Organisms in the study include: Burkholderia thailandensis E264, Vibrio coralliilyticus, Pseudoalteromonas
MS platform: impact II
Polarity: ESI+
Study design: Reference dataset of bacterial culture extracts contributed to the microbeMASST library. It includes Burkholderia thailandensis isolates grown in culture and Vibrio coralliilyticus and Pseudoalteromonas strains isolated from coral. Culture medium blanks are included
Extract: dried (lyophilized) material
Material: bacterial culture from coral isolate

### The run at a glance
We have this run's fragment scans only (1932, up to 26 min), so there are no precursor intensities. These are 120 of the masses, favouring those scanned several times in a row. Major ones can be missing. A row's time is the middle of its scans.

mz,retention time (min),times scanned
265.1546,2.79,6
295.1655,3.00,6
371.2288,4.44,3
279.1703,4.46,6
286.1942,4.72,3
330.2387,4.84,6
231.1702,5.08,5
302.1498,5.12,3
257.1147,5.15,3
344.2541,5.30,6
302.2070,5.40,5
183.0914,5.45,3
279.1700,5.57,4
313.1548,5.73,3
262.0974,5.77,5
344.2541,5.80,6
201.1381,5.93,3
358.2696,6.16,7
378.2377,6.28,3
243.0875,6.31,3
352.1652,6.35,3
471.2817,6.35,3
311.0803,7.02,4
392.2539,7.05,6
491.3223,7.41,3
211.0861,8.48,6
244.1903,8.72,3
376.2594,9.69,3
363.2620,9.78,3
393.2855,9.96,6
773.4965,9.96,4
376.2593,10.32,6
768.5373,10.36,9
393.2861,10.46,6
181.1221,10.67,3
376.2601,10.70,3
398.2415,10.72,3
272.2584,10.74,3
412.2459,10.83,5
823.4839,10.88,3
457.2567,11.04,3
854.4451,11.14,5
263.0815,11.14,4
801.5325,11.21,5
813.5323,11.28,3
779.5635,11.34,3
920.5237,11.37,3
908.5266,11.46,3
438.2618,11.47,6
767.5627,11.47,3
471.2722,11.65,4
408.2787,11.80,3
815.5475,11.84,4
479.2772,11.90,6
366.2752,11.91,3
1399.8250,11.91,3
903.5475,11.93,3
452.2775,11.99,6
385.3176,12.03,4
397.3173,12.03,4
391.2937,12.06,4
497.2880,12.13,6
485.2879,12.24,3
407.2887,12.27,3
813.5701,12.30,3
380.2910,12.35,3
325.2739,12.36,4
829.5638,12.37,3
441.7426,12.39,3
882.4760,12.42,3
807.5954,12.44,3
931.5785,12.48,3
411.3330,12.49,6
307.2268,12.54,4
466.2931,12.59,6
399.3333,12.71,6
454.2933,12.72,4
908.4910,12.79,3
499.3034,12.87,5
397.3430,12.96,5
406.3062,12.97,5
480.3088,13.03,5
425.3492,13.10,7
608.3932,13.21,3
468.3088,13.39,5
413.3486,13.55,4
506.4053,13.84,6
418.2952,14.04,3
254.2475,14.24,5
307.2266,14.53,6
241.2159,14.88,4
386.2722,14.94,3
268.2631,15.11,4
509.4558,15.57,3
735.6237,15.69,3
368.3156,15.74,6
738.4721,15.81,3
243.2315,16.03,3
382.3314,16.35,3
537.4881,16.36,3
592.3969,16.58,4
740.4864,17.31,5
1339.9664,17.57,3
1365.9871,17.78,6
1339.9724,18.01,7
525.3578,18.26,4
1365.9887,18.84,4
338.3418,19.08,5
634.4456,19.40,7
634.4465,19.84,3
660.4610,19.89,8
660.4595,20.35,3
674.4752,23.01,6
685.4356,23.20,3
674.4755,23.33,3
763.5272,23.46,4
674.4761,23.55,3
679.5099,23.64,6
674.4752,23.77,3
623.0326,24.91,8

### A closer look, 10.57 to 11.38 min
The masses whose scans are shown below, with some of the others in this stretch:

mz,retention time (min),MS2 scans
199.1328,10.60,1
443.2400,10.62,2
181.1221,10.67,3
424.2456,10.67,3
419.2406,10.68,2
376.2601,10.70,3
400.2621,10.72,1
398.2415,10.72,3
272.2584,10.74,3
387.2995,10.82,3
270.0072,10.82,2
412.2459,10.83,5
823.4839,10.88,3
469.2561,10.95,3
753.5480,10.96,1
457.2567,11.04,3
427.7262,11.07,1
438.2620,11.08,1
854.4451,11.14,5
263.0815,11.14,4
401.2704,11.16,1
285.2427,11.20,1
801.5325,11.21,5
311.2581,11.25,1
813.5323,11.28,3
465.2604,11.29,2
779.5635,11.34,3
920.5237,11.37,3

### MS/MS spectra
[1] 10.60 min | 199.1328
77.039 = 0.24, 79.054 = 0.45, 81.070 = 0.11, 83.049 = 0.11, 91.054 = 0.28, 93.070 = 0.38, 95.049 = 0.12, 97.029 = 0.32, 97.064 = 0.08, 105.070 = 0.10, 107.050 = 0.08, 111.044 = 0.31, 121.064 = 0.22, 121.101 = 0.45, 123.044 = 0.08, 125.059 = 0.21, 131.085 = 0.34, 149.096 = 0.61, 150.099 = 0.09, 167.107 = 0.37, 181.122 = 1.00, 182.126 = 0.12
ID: The ion is C11H19O3+.
Fragment ions: 77.039 C6H5+; 79.054 C6H7+; 81.070 C6H9+; 83.049 C5H7O+; 91.054 C7H7+; 93.070 C7H9+; 95.049 C6H7O+; 97.029 C5H5O2+; 97.064 C6H9O+; 105.070 C8H9+; 107.050 C7H7O+; 111.044 C6H7O2+; 121.064 C8H9O+; 121.101 C9H13+; 125.059 C7H9O2+; 131.085 C10H11+; 149.096 C10H13O+; 167.107 C10H15O2+; 181.122 C11H17O2+

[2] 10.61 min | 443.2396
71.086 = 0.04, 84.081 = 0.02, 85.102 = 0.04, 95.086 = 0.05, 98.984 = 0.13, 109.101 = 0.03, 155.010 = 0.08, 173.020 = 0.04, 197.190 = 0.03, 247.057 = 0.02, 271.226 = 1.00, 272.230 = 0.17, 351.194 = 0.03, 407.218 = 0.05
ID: Probably LPG 13:0, C19H39O9P, as [M+H]+.
Fragment ions: 95.086 C7H11+; 98.984 H4O4P+; 155.010 C3H8O5P+; 271.226 C16H31O3+; 407.218 C19H36O7P+

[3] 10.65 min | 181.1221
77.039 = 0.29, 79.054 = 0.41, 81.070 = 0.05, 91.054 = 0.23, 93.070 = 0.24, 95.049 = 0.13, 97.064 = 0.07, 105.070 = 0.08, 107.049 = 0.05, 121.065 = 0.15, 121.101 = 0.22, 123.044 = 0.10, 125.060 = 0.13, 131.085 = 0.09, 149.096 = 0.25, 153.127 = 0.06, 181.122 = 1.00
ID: The ion is C11H17O2+.
Fragment ions: 77.039 C6H5+; 79.054 C6H7+; 81.070 C6H9+; 91.054 C7H7+; 93.070 C7H9+; 95.049 C6H7O+; 97.064 C6H9O+; 105.070 C8H9+; 107.049 C7H7O+; 121.065 C8H9O+; 121.101 C9H13+; 123.044 C7H7O2+; 125.060 C7H9O2+; 131.085 C10H11+; 149.096 C10H13O+; 153.127 C10H17O+; 181.122 C11H17O2+ (precursor)

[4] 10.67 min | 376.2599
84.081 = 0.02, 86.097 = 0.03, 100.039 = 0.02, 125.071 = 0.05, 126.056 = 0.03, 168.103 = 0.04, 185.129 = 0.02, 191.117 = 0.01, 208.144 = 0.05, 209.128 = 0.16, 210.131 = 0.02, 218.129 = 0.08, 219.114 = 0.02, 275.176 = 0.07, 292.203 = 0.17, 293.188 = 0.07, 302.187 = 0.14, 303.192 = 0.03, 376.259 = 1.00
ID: [M+H]+ of C21H33N3O3; best candidate, uncertain: CC(C)(C)C(=O)Nc1cc(NC(=O)C(C)(C)C)cc(NC(=O)C(C)(C)C)c1. Class: Benzene and substituted derivatives.
Fragment ions: 84.081 C5H10N+; 86.097 C5H12N+; 100.039 C4H6NO2+; 125.071 C6H9N2O+; 168.103 C9H14NO2+; 185.129 C9H17N2O2+; 191.117 C11H15N2O+; 208.144 C11H18N3O+; 209.128 C11H17N2O2+; 218.129 C12H16N3O+; 275.176 C16H23N2O2+; 292.203 C16H26N3O2+; 293.188 C19H23N3+•; 302.187 C17H24N3O2+; 376.259 C21H34N3O3+ (precursor)
Candidates for C21H33N3O3 [M+H]+, with the chance of each: CC(C)(C)C(=O)Nc1cc(NC(=O)C(C)(C)C)cc(NC(=O)C(C)(C)C)c1 70%; none of these 30%

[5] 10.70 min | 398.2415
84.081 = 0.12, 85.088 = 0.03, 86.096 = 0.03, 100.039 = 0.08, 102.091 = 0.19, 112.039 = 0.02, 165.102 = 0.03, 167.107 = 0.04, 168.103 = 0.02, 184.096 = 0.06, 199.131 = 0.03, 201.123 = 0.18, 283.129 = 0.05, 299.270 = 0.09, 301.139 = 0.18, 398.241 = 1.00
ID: Elutes with scan 4, and the two masses fit one molecule, C21H33N3O3, as [M+H]+ there and [M+Na]+ here. [M+Na]+ of C21H33N3O3; best candidate, uncertain: CC(C)(C)C(=O)Nc1cc(NC(=O)C(C)(C)C)cc(NC(=O)C(C)(C)C)c1. Class: Benzene and substituted derivatives. Another ion of the same compound would help confirm this.
Fragment ions: 84.081 C5H10N+; 86.096 C5H12N+; 100.039 C4H6NO2+; 102.091 C5H12NO+; 112.039 C5H6NO2+; 165.102 C9H13N2O+; 167.107 C10H15O2+; 201.123 C9H17N2O3+; 283.129 C16H20NaO3+; 301.139 C14H20N3NaO3+•; 398.241 C21H33N3NaO3+ (precursor)

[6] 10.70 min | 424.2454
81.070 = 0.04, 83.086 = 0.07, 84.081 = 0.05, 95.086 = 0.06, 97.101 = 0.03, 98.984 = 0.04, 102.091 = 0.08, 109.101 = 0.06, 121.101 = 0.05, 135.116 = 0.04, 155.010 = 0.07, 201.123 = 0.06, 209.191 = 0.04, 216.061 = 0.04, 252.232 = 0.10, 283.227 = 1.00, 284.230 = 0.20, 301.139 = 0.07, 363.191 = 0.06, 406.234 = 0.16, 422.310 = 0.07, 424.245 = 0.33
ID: [M+H]+ of LPE 14:1, C19H38NO7P (rule-based lipid annotation).
Fragment ions: 81.070 C6H9+; 83.086 C6H11+; 84.081 C5H10N+; 95.086 C7H11+; 102.091 C5H12NO+; 109.101 C8H13+; 121.101 C9H13+; 155.010 C3H8O5P+; 252.232 C16H30NO+; 283.227 C17H31O3+; 406.234 C19H37NO6P+; 424.245 C19H39NO7P+ (precursor)

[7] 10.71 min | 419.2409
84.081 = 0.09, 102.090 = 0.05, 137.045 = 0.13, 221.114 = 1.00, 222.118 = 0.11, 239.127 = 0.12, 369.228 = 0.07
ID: The ion is C22H36NaO6+.
Fragment ions: 137.045 C4H9O5+; 221.114 C11H18NaO3+; 239.127 C13H19O4+; 369.228 C20H33O6+

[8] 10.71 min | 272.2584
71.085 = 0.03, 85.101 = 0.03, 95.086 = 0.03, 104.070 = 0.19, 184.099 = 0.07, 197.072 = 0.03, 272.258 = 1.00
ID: The ion is C16H34NO2+.
Fragment ions: 71.085 C5H11+; 85.101 C6H13+; 95.086 C7H11+; 104.070 C4H10NO2+; 272.258 C16H34NO2+ (precursor)

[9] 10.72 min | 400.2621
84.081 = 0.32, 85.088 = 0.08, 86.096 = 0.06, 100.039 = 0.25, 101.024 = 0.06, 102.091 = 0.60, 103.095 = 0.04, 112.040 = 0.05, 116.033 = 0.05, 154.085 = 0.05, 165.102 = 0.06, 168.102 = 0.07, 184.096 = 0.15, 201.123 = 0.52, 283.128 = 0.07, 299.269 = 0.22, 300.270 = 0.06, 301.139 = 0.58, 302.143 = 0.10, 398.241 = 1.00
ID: Low-mass fragments fit 168.102 C9H14NO2+, 165.102 C9H13N2O+, 101.024 C4H5O3+, 100.039 C4H6NO2+, 86.096 C5H12N+, 84.081 C5H10N+. Commonly read as 84.081 (lysine or pipecolate immonium), though other structures fit.

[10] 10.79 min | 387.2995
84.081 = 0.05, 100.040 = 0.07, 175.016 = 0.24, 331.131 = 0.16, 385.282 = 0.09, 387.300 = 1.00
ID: Low-mass fragments fit 100.040 C4H6NO2+, 84.081 C5H10N+. Commonly read as 84.081 (lysine or pipecolate immonium), though other structures fit.

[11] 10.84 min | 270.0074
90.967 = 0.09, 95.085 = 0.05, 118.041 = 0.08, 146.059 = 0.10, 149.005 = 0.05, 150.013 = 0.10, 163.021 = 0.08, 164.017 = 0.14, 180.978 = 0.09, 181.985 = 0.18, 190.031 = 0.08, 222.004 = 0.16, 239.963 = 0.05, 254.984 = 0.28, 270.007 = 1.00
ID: Ion formula probably C11H12NOS3+.
Fragment ions: 90.967 C2H3S2+; 118.041 C8H6O+•; 146.059 C9H8NO+; 149.005 C8H5OS+; 150.013 C8H6OS+•; 163.021 C9H7OS+; 164.017 C8H6NOS+; 180.978 C8H5OS2+; 181.985 C8H6OS2+•; 190.031 C10H8NOS+; 222.004 C10H8NOS2+; 254.984 C10H9NOS3+•; 270.007 C11H12NOS3+ (precursor)
Candidates for C11H11NOS3 [M+H]+, with the chance of each: CSc1nsc(SC)c1-c1ccc(O)cc1 (in silico) 14%; none of these 86%

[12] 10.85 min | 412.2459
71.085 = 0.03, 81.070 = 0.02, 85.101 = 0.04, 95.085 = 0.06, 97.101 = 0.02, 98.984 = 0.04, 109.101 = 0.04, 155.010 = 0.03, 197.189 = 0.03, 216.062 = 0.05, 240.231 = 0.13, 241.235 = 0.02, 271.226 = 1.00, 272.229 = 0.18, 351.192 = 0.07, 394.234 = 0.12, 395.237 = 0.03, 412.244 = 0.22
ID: Fragments are those of a lysophosphatidylethanolamine. Mass fits LPE 13:0, C18H38NO7P, as [M+H]+.
Fragment ions: 85.101 C6H13+; 95.085 C7H11+; 98.984 H4O4P+; 216.062 C5H15NO6P+; 240.231 C15H30NO+; 271.226 C16H31O3+; 351.192 C16H32O6P+; 394.234 C18H37NO6P+; 412.244 C18H39NO7P+ (precursor)

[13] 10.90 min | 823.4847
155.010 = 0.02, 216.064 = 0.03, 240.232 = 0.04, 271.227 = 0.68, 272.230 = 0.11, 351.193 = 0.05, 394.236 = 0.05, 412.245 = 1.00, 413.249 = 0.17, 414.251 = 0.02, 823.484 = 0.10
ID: Appears at about the same time as scan 12, and the two masses fit one molecule, C18H38NO7P, as [M+H]+ there and [2M+H]+ here. That would make the ion C36H77N2O14P2+.
Fragment ions: 271.227 C16H31O3+; 412.245 C18H39NO7P+; 823.484 C36H77N2O14P2+ (precursor)

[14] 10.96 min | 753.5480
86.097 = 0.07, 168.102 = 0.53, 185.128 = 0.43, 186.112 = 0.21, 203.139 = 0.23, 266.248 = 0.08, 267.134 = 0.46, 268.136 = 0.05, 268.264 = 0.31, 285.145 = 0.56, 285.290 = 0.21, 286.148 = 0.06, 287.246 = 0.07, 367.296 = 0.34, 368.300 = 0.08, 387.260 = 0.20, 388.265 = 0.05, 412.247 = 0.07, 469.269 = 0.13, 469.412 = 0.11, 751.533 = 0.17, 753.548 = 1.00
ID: Low-mass fragments fit 86.097 C5H12N+.

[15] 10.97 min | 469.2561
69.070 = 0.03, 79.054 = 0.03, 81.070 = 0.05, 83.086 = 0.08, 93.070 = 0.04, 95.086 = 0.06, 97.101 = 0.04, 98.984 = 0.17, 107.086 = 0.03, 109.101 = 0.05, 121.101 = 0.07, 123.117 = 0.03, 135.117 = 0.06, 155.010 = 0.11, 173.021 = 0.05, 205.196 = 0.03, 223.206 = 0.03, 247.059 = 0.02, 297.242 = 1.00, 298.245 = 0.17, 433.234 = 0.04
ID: A weak lead: LPG 15:1, C21H41O9P, [M+H]+.
Fragment ions: 81.070 C6H9+; 83.086 C6H11+; 93.070 C7H9+; 95.086 C7H11+; 97.101 C7H13+; 98.984 H4O4P+; 109.101 C8H13+; 121.101 C9H13+; 135.117 C10H15+; 155.010 C3H8O5P+; 173.021 C3H10O6P+; 297.242 C18H33O3+; 433.234 C21H38O7P+

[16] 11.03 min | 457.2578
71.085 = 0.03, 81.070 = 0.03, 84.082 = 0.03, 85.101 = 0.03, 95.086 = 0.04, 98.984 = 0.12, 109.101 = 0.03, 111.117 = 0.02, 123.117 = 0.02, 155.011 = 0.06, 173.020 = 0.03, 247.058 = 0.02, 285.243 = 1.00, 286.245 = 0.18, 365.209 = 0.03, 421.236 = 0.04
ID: A weak lead: LPG 14:0, C20H41O9P, [M+H]+.
Fragment ions: 98.984 H4O4P+; 155.011 C3H8O5P+; 285.243 C17H33O3+; 421.236 C20H38O7P+

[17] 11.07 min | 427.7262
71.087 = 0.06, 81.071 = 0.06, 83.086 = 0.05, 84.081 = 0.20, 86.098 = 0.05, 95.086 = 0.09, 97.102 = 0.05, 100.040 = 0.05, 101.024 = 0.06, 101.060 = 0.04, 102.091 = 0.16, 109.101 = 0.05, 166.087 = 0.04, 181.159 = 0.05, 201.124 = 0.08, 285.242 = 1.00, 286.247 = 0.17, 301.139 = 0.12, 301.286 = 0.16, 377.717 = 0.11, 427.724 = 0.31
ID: Low-mass fragments fit 109.101 C8H13+, 101.024 C4H5O3+, 97.102 C7H13+, 95.086 C7H11+, 84.081 C5H10N+, 83.086 C6H11+, 81.071 C6H9+. Commonly read as 84.081 (lysine or pipecolate immonium), though other structures fit.

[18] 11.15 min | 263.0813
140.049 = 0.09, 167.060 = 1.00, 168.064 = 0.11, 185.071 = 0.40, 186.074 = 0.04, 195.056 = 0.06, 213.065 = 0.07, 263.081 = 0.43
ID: [M+H]+ of C16H10N2O2; best candidate, uncertain: furan-2-yl(9H-pyrido[3,4-b]indol-1-yl)methanone, O=C(c1ccco1)c1nccc2c1[nH]c1ccccc12.
Fragment ions: 140.049 C10H6N+; 167.060 C11H7N2+; 195.056 C12H7N2O+; 213.065 C12H9N2O2+; 263.081 C16H11N2O2+ (precursor)
Candidates for C16H10N2O2 [M+H]+, with the chance of each: furan-2-yl(9H-pyrido[3,4-b]indol-1-yl)methanone, O=C(c1ccco1)c1nccc2c1[nH]c1ccccc12 66%; furan-2-yl(pyrrolo[1,2-a]quinoxalin-4-yl)methanone, O=C(c1ccco1)c1nc2ccccc2n2cccc12 3%; none of these 31%

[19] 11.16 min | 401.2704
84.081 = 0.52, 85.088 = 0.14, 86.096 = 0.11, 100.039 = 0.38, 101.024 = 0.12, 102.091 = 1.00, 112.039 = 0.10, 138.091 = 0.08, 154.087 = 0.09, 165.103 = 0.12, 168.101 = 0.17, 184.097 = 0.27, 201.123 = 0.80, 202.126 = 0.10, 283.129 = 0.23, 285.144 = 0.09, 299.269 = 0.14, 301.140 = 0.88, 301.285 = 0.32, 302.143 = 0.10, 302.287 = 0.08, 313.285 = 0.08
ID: Low-mass fragments fit 165.103 C9H13N2O+, 138.091 C8H12NO+, 112.039 C5H6NO2+, 102.091 C5H12NO+, 101.024 C4H5O3+, 100.039 C4H6NO2+, 86.096 C5H12N+, 84.081 C5H10N+. Commonly read as 84.081 (lysine or pipecolate immonium), though other structures fit.

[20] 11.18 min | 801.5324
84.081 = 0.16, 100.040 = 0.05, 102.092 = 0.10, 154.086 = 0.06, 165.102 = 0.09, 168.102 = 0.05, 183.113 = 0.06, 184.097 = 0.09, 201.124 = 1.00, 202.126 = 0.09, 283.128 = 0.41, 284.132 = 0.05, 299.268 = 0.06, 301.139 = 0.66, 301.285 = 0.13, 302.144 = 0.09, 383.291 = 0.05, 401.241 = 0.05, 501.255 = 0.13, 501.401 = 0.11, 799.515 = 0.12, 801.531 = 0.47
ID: Ion formula probably C39H73N6O11+.
Fragment ions: 84.081 C5H10N+; 100.040 C4H6NO2+; 102.092 C5H12NO+; 154.086 C8H12NO2+; 165.102 C9H13N2O+; 168.102 C9H14NO2+; 183.113 C9H15N2O2+; 184.097 C9H14NO3+; 201.124 C9H17N2O3+; 283.128 C13H19N2O5+; 299.268 C17H35N2O2+; 301.285 C17H37N2O2+; 501.255 C22H37N4O9+; 501.401 C26H53N4O5+; 801.531 C39H73N6O11+ (precursor)

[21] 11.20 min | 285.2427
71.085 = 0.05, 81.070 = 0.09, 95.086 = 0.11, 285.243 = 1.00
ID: Likely formula C17H32O3 ([M+H]+, ion C17H33O3+).
Fragment ions: 71.085 C5H11+; 81.070 C6H9+; 95.086 C7H11+; 285.243 C17H33O3+ (precursor)
Candidates for C17H32O3 [M+H]+, with the chance of each: 2-tetradecyloxirane-2-carboxylic acid, CCCCCCCCCCCCCCC1(C(=O)O)CO1 26%; methyl 2-tridecyloxirane-2-carboxylate, CCCCCCCCCCCCCC1(C(=O)OC)CO1 4%; 2-Methoxy-5Z-hexadecenoic acid, CCCCCCCCCCC=CCCC(OC)C(=O)O 3%; none of these 67%

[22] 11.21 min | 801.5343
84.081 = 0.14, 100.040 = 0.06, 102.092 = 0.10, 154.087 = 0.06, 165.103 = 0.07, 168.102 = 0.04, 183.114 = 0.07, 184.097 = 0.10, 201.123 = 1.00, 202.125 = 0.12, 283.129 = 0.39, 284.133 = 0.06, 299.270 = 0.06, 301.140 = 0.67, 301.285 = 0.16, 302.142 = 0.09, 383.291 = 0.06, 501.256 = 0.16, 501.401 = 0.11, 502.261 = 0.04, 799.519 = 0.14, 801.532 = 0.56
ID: Ion formula probably C39H73N6O11+.
Fragment ions: 84.081 C5H10N+; 100.040 C4H6NO2+; 102.092 C5H12NO+; 154.087 C8H12NO2+; 165.103 C9H13N2O+; 168.102 C9H14NO2+; 184.097 C9H14NO3+; 201.123 C9H17N2O3+; 299.270 C17H35N2O2+; 301.285 C17H37N2O2+; 501.256 C22H37N4O9+; 501.401 C26H53N4O5+; 801.532 C39H73N6O11+ (precursor)

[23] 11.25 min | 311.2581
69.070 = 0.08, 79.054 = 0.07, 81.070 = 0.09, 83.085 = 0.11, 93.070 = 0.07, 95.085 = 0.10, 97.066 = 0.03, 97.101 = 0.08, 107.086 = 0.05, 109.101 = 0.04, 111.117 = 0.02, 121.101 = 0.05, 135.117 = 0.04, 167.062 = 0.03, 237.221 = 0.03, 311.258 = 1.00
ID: The ion is C19H35O3+. Class: Glycerolipids.
Fragment ions: 69.070 C5H9+; 79.054 C6H7+; 81.070 C6H9+; 83.085 C6H11+; 93.070 C7H9+; 95.085 C7H11+; 97.101 C7H13+; 107.086 C8H11+; 109.101 C8H13+; 111.117 C8H15+; 121.101 C9H13+; 135.117 C10H15+; 237.221 C16H29O+; 311.258 C19H35O3+ (precursor)

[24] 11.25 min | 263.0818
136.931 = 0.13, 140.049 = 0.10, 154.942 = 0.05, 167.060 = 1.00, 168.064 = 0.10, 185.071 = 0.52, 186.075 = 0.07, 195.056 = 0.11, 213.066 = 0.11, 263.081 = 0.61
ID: [M+H]+ of C16H10N2O2; best candidate, uncertain: furan-2-yl(9H-pyrido[3,4-b]indol-1-yl)methanone, O=C(c1ccco1)c1nccc2c1[nH]c1ccccc12.
Fragment ions: 140.049 C10H6N+; 167.060 C11H7N2+; 213.066 C12H9N2O2+; 263.081 C16H11N2O2+ (precursor)
Candidates for C16H10N2O2 [M+H]+, with the chance of each: furan-2-yl(9H-pyrido[3,4-b]indol-1-yl)methanone, O=C(c1ccco1)c1nccc2c1[nH]c1ccccc12 66%; furan-2-yl(pyrrolo[1,2-a]quinoxalin-4-yl)methanone, O=C(c1ccco1)c1nc2ccccc2n2cccc12 3%; none of these 31%

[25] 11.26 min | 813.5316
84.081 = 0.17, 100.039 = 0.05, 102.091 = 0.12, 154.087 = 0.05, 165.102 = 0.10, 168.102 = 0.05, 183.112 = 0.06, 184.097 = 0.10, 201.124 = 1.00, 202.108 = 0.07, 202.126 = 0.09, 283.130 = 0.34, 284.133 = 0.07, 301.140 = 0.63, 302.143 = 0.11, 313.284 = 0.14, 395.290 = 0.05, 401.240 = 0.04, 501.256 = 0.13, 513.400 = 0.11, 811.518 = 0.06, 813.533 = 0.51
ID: Low-mass fragments fit 102.091 C5H12NO+, 84.081 C5H10N+. Commonly read as 84.081 (lysine or pipecolate immonium), though other structures fit.

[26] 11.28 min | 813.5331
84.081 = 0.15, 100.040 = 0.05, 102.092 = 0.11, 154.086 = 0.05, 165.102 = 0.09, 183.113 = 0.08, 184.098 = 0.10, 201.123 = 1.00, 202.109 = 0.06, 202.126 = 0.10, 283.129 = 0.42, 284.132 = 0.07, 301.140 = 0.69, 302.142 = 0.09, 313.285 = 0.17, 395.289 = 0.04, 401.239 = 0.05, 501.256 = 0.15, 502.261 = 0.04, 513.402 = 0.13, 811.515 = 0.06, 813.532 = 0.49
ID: Low-mass fragments fit 102.092 C5H12NO+, 84.081 C5H10N+.

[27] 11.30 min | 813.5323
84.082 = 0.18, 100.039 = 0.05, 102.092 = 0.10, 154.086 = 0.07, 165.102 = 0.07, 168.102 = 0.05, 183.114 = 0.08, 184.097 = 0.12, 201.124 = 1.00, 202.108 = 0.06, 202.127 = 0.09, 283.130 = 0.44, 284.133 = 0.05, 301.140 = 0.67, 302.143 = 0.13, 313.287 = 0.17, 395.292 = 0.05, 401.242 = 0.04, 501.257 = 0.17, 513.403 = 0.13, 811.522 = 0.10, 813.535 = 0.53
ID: Low-mass fragments fit 154.086 C8H12NO2+, 102.092 C5H12NO+.

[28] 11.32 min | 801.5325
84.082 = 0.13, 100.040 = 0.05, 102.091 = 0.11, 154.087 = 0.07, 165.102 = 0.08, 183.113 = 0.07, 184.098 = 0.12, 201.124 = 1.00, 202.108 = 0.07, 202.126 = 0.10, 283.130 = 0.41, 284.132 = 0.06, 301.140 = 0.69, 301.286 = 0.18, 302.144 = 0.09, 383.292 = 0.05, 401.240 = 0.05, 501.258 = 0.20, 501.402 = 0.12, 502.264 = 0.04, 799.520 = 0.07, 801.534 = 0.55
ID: Ion formula probably C39H73N6O11+.
Fragment ions: 84.082 C5H10N+; 100.040 C4H6NO2+; 102.091 C5H12NO+; 154.087 C8H12NO2+; 165.102 C9H13N2O+; 183.113 C9H15N2O2+; 201.124 C9H17N2O3+; 301.286 C17H37N2O2+; 501.402 C26H53N4O5+; 801.534 C39H73N6O11+ (precursor)

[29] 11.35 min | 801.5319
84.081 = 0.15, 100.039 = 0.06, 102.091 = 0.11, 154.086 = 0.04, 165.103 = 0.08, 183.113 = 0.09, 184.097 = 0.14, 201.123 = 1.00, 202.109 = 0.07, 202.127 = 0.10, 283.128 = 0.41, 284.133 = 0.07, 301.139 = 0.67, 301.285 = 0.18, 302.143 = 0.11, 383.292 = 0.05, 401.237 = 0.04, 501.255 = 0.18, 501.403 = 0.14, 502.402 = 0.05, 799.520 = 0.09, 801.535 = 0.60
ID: Ion formula probably C39H73N6O11+.
Fragment ions: 84.081 C5H10N+; 100.039 C4H6NO2+; 102.091 C5H12NO+; 154.086 C8H12NO2+; 165.103 C9H13N2O+; 183.113 C9H15N2O2+; 184.097 C9H14NO3+; 201.123 C9H17N2O3+; 202.109 C10H12N5+; 283.128 C13H19N2O5+; 301.285 C17H37N2O2+; 501.255 C22H37N4O9+; 801.535 C39H73N6O11+ (precursor)

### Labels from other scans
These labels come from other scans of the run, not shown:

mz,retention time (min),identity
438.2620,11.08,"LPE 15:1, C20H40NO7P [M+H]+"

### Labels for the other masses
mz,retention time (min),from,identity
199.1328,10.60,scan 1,C11H19O3+
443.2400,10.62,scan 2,"likely LPG 13:0, C19H39O9P [M+H]+, often an added standard"
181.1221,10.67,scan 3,C11H17O2+
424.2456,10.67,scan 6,"LPE 14:1, C19H38NO7P [M+H]+"
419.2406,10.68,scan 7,C22H36NaO6+
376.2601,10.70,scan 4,"tentatively CC(C)(C)C(=O)Nc1cc(NC(=O)C(C)(C)C)cc(NC(=O)C(C)(C)C)c1, C21H33N3O3 [M+H]+, usually a lab contaminant"
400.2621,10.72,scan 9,unknown
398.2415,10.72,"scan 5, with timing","probably [M+Na]+ of the molecule that gives 376.2601 (C21H33N3O3), usually a lab contaminant"
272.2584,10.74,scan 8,C16H34NO2+
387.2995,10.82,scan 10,unknown
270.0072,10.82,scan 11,tentatively C11H12NOS3+
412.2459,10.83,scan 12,"LPE 13:0, C18H38NO7P [M+H]+"
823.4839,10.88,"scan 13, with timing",probably [2M+H]+ of the molecule that gives 412.2459 (LPE 13:0)
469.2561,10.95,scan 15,"tentatively LPG 15:1, C21H41O9P [M+H]+"
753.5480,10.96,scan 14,unknown
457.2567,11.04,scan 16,"tentatively LPG 14:0, C20H41O9P [M+H]+"
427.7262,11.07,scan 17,unknown
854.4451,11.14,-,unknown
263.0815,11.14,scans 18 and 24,"tentatively furan-2-yl(9H-pyrido[3,4-b]indol-1-yl)methanone, C16H10N2O2 [M+H]+"
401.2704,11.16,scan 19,unknown
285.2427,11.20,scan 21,probably C17H32O3 [M+H]+
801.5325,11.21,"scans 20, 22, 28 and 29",tentatively C39H73N6O11+
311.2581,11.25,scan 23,C19H35O3+
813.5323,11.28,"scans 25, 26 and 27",unknown
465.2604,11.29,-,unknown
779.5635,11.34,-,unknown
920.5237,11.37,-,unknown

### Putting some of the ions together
- At 10.70 min, 2 masses probably come from one molecule, tentatively CC(C)(C)C(=O)Nc1cc(NC(=O)C(C)(C)C)cc(NC(=O)C(C)(C)C)c1 (C21H33N3O3), usually a lab contaminant: 376.2601 [M+H]+ and 398.2415 [M+Na]+.
- At 10.83 min, 2 masses probably come from one molecule, LPE 13:0 (C18H38NO7P): 412.2459 [M+H]+ and 823.4839 [2M+H]+.